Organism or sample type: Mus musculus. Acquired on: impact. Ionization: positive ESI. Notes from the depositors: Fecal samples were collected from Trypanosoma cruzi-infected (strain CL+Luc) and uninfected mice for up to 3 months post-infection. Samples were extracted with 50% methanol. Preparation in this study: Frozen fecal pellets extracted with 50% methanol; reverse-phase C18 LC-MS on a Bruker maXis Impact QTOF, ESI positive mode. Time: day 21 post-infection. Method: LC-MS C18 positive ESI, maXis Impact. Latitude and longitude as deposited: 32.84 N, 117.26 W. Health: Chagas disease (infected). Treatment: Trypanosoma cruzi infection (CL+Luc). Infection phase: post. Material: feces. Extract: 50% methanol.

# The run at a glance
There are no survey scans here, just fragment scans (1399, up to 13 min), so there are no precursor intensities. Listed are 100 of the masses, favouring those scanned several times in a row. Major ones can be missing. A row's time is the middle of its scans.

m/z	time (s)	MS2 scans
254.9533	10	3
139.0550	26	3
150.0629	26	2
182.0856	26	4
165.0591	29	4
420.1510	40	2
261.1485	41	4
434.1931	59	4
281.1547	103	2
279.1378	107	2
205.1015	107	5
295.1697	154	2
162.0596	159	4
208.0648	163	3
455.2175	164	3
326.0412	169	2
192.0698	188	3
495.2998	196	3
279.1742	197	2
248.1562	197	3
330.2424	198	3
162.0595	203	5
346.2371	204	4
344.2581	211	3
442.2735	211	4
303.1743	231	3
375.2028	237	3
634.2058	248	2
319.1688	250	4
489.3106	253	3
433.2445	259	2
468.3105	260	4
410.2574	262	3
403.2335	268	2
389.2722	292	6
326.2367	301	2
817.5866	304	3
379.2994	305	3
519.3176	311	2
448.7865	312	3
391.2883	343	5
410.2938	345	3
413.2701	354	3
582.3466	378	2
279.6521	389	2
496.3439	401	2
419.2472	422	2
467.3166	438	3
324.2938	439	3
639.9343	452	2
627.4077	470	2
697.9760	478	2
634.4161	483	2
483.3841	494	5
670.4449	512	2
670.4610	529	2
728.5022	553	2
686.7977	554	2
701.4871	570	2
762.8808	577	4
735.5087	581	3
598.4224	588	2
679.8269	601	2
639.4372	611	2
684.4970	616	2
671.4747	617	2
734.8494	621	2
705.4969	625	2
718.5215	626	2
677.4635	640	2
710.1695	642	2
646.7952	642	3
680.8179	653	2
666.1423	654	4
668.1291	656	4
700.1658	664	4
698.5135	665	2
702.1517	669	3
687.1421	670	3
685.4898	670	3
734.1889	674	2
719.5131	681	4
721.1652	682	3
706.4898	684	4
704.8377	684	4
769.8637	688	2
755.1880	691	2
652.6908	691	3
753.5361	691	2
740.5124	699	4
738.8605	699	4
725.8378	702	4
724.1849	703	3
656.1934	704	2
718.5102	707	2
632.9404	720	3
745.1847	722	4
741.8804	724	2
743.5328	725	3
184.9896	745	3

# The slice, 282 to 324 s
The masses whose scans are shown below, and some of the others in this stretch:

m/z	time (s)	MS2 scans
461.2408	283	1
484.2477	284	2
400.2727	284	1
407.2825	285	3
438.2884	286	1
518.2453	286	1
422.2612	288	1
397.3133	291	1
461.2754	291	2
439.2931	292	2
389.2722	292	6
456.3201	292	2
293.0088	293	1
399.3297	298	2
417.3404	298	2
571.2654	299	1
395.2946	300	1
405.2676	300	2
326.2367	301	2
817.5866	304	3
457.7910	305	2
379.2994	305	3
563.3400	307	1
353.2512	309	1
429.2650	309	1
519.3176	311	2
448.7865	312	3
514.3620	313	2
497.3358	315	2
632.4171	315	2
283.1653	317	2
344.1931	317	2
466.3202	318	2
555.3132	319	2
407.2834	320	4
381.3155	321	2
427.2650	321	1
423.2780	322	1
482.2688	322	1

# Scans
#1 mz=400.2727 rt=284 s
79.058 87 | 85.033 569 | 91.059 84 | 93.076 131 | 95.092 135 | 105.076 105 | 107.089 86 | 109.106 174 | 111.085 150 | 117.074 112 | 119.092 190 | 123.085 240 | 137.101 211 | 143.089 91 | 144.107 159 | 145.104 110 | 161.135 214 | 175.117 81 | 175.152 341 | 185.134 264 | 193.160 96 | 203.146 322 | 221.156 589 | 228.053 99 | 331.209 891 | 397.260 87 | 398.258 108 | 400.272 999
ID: Fragments: 221.156 C14H21O2+, 203.146 C14H19O+, 185.134 C14H17+. Composition C21H38NO6+; not identified further.

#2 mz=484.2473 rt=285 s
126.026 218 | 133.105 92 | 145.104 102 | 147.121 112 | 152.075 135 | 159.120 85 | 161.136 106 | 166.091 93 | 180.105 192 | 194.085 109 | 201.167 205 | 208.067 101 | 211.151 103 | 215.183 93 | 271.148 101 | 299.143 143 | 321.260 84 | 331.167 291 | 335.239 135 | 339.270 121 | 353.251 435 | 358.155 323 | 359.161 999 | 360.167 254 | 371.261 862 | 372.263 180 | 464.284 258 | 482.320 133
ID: Ion formula probably C26H34N3O6+. This scan alone may not settle the call.

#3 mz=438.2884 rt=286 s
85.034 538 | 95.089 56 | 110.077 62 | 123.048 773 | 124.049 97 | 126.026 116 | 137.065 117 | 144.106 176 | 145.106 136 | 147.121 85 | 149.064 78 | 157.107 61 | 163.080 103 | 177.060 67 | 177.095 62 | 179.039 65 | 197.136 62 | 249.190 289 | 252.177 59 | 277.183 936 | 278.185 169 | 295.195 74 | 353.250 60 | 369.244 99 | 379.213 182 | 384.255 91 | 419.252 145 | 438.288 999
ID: Ion formula probably C24H40NO6+. This scan alone may not settle the call. Much of the strong signal is not assigned to this ion.

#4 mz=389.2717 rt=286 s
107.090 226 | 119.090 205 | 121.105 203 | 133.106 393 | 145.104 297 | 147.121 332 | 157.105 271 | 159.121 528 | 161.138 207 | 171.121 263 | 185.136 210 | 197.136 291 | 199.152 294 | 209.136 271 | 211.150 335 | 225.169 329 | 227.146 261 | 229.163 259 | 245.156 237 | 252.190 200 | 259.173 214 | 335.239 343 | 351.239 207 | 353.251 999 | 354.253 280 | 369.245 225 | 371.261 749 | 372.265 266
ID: Peaks explained: 371.261 C24H35O3+, 353.251 C24H33O2+, 335.239 C24H31O+, 211.150 C16H19+. Composition C24H37O4+; not identified further. Much of the strong signal is not assigned to this ion.

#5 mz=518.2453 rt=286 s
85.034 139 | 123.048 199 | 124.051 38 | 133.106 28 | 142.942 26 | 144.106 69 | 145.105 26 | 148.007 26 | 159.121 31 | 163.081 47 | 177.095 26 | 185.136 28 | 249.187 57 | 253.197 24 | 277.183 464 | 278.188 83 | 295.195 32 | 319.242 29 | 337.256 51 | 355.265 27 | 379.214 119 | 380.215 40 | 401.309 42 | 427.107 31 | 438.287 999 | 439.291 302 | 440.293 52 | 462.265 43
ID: Assigned product ions: 438.287 C24H40NO6+, 277.183 C17H25O3+. Ion C24H40NO9S+, likely [M+H]+ of C24H39NO9S; structure open.
Possible structures for C24H39NO9S [M+H]+ (probability):
- C[N+](C)(C)CC(CC(=O)[O-])OC(=O)CCCCCCCCCCc1cc(O)cc(OS(=O)(=O)O)c1 (in silico): 0.22
- not listed: 0.78

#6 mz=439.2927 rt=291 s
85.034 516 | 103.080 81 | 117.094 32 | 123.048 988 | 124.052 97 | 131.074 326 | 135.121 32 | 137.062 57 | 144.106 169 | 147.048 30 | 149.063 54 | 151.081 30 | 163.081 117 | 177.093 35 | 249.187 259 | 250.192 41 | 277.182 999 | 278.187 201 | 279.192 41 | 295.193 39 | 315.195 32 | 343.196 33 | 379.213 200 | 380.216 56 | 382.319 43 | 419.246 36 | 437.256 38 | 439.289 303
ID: Ion formula probably C21H43O9+. This ion alone may not settle the call. Much of the strong signal is not assigned to this ion.

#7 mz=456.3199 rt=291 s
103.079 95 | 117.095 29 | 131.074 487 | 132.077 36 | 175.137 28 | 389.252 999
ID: Ion formula probably C21H46NO9+. This scan alone may not settle the call.

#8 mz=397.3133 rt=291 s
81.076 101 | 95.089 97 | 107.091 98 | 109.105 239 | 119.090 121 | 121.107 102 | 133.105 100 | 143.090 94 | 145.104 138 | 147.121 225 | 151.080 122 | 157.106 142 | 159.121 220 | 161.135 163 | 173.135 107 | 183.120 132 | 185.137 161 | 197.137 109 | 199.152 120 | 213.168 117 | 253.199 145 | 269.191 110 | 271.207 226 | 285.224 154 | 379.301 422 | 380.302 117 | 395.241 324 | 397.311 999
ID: Assigned product ions: 379.301 C27H39O+, 285.224 C20H29O+, 271.207 C19H27O+, 173.135 C13H17+, 161.135 C12H17+. Composition C27H41O2+; not identified further. Much of the strong signal is not assigned to this ion.

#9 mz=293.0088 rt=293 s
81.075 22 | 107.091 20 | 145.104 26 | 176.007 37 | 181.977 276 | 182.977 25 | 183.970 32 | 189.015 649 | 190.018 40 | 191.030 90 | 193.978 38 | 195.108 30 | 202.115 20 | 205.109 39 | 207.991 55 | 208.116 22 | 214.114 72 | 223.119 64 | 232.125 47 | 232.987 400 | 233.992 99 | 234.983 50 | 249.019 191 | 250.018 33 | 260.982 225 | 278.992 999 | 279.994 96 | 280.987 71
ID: Precursor loses CH4O to 260.982, CO2 to 249.019, C2H4O2 to 232.987.

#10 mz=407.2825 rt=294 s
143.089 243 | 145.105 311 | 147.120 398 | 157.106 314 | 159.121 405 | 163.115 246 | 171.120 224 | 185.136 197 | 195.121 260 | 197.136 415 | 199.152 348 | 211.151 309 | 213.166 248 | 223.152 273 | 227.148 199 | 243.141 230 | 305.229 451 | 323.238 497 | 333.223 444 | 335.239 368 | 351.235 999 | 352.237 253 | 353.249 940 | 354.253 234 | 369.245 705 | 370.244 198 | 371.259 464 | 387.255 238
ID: Fragment formulas: 371.259 C24H35O3+, 353.249 C24H33O2+, 335.239 C24H31O+, 323.238 C23H31O+, 305.229 C23H29+, 211.151 C16H19+. Composition C24H39O5+; not identified further.

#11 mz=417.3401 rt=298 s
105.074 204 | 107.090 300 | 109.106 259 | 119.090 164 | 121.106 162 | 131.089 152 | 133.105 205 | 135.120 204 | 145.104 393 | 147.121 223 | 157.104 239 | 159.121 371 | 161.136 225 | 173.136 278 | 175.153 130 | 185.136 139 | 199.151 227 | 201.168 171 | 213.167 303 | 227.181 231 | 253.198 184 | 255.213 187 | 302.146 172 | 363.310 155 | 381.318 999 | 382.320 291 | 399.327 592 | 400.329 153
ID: Composition C27H45O3+; not identified further. This scan alone may not settle the call. Much of the strong signal is not assigned to this ion.

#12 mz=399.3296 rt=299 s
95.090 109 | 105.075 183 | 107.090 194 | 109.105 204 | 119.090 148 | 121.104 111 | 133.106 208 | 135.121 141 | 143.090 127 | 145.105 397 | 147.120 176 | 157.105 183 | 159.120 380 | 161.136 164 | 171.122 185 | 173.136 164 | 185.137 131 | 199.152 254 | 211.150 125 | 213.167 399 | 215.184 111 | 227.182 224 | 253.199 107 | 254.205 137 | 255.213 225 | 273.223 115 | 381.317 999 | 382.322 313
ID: Composition C27H43O2+; not identified further. This scan alone may not settle the call. Much of the strong signal is not assigned to this ion.

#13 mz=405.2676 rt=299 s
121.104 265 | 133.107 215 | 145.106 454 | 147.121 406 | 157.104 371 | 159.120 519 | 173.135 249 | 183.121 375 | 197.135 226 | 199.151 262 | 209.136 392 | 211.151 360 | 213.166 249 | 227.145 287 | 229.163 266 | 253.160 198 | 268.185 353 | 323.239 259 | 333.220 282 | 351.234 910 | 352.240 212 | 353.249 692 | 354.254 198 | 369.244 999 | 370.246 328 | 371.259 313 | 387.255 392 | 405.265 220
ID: Composition C24H37O5+; not identified further. This scan alone may not settle the call.

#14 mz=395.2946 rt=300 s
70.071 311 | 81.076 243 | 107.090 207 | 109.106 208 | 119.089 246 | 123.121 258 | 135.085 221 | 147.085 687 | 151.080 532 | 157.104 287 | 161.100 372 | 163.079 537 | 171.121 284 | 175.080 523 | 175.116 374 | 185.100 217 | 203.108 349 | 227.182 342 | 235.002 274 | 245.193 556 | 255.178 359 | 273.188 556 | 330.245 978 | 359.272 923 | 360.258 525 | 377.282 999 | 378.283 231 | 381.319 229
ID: Ion formula probably C22H39N2O4+. This scan alone may not settle the call. Much of the strong signal is not assigned to this ion.

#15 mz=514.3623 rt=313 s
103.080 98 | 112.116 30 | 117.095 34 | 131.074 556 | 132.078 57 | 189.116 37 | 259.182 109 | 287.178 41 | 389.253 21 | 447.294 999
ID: Ion formula probably C24H52NO10+. This scan alone may not settle the call.

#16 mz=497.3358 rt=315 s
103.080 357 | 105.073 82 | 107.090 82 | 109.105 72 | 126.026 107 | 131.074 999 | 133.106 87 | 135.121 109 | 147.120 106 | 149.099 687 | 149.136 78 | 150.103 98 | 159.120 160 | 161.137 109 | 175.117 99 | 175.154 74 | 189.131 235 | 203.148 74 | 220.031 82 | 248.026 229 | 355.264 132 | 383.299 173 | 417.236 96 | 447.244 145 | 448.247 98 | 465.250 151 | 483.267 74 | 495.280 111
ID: Ion formula probably C24H49O10+. This ion alone may not settle the call. Much of the strong signal is not assigned to this ion.

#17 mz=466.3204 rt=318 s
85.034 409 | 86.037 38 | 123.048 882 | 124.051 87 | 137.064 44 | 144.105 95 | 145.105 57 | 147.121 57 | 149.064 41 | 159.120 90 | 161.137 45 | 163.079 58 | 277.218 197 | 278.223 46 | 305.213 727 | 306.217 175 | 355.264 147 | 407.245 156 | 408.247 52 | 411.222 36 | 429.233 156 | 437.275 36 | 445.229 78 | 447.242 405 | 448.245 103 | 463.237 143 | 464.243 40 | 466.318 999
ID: Assigned product ions: 407.245 C23H35O6+, 355.264 C24H35O2+, 305.213 C19H29O3+, 277.218 C18H29O2+. Composition C26H44NO6+; not identified further.

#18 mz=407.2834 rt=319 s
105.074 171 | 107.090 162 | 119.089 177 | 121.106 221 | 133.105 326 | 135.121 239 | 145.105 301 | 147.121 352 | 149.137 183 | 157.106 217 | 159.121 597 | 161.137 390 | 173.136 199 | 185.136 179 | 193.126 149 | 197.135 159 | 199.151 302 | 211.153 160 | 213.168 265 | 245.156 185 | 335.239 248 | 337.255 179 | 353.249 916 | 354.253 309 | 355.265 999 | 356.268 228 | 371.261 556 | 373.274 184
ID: Composition C24H39O5+; not identified further. This scan alone may not settle the call. Much of the strong signal is not assigned to this ion.

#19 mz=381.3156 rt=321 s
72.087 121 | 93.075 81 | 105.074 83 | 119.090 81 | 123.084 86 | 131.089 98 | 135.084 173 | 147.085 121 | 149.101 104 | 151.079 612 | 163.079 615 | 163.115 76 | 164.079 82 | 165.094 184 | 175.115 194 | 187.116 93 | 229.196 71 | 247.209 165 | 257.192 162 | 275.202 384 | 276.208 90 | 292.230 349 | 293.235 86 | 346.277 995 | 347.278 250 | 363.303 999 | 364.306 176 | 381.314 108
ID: Ion formula probably C22H41N2O3+. This scan alone may not settle the call.

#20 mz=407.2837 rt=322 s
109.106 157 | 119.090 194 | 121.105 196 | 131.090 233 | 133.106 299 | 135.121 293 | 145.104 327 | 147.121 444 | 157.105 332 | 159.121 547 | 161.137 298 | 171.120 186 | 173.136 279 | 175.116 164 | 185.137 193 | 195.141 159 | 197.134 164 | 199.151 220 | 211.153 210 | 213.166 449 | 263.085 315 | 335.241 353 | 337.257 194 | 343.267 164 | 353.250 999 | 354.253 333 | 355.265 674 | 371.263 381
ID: Composition C24H39O5+; not identified further. This scan alone may not settle the call. Much of the strong signal is not assigned to this ion.

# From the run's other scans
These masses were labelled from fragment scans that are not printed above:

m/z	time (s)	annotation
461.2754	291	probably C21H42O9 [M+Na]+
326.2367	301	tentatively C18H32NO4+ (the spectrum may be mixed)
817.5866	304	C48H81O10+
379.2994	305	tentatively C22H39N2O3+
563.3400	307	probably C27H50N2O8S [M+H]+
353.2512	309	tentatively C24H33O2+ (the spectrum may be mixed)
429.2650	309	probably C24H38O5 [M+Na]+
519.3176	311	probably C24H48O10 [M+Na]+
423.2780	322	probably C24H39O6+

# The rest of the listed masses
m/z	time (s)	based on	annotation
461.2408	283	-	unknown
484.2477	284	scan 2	tentatively C26H34N3O6+
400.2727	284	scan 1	probably C21H38NO6+
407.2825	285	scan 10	probably C24H39O5+
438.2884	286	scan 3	tentatively C24H40NO6+ (the spectrum may be mixed)
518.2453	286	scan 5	probably C24H39NO9S [M+H]+
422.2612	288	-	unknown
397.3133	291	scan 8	probably C27H41O2+ (the spectrum may be mixed)
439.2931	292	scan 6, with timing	probably [M+H]+ of the molecule that gives 461.2754 (C21H42O9)
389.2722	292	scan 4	probably C24H37O4+ (the spectrum may be mixed)
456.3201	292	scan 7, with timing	probably [M+NH4]+ of the molecule that gives 461.2754 (C21H42O9)
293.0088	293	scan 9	unknown
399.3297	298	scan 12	probably C27H43O2+ (the spectrum may be mixed)
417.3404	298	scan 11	probably C27H45O3+ (the spectrum may be mixed)
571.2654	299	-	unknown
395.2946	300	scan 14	tentatively C22H39N2O4+ (the spectrum may be mixed)
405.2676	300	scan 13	probably C24H37O5+
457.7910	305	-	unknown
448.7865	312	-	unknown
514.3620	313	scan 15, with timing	probably [M+NH4]+ of the molecule that gives 519.3176 (C24H48O10)
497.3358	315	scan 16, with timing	probably [M+H]+ of the molecule that gives 519.3176 (C24H48O10)
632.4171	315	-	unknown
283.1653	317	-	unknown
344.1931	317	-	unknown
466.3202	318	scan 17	probably C26H44NO6+
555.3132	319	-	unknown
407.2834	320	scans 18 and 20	probably C24H39O5+ (the spectrum may be mixed)
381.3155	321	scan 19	tentatively C22H41N2O3+
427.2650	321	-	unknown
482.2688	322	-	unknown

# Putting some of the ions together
- At 291 s, 3 masses probably come from one molecule, C21H42O9: 461.2754 [M+Na]+, 439.2931 [M+H]+ and 456.3201 [M+NH4]+.
- At 311 s, 3 masses probably come from one molecule, C24H48O10: 519.3176 [M+Na]+, 497.3358 [M+H]+ and 514.3620 [M+NH4]+.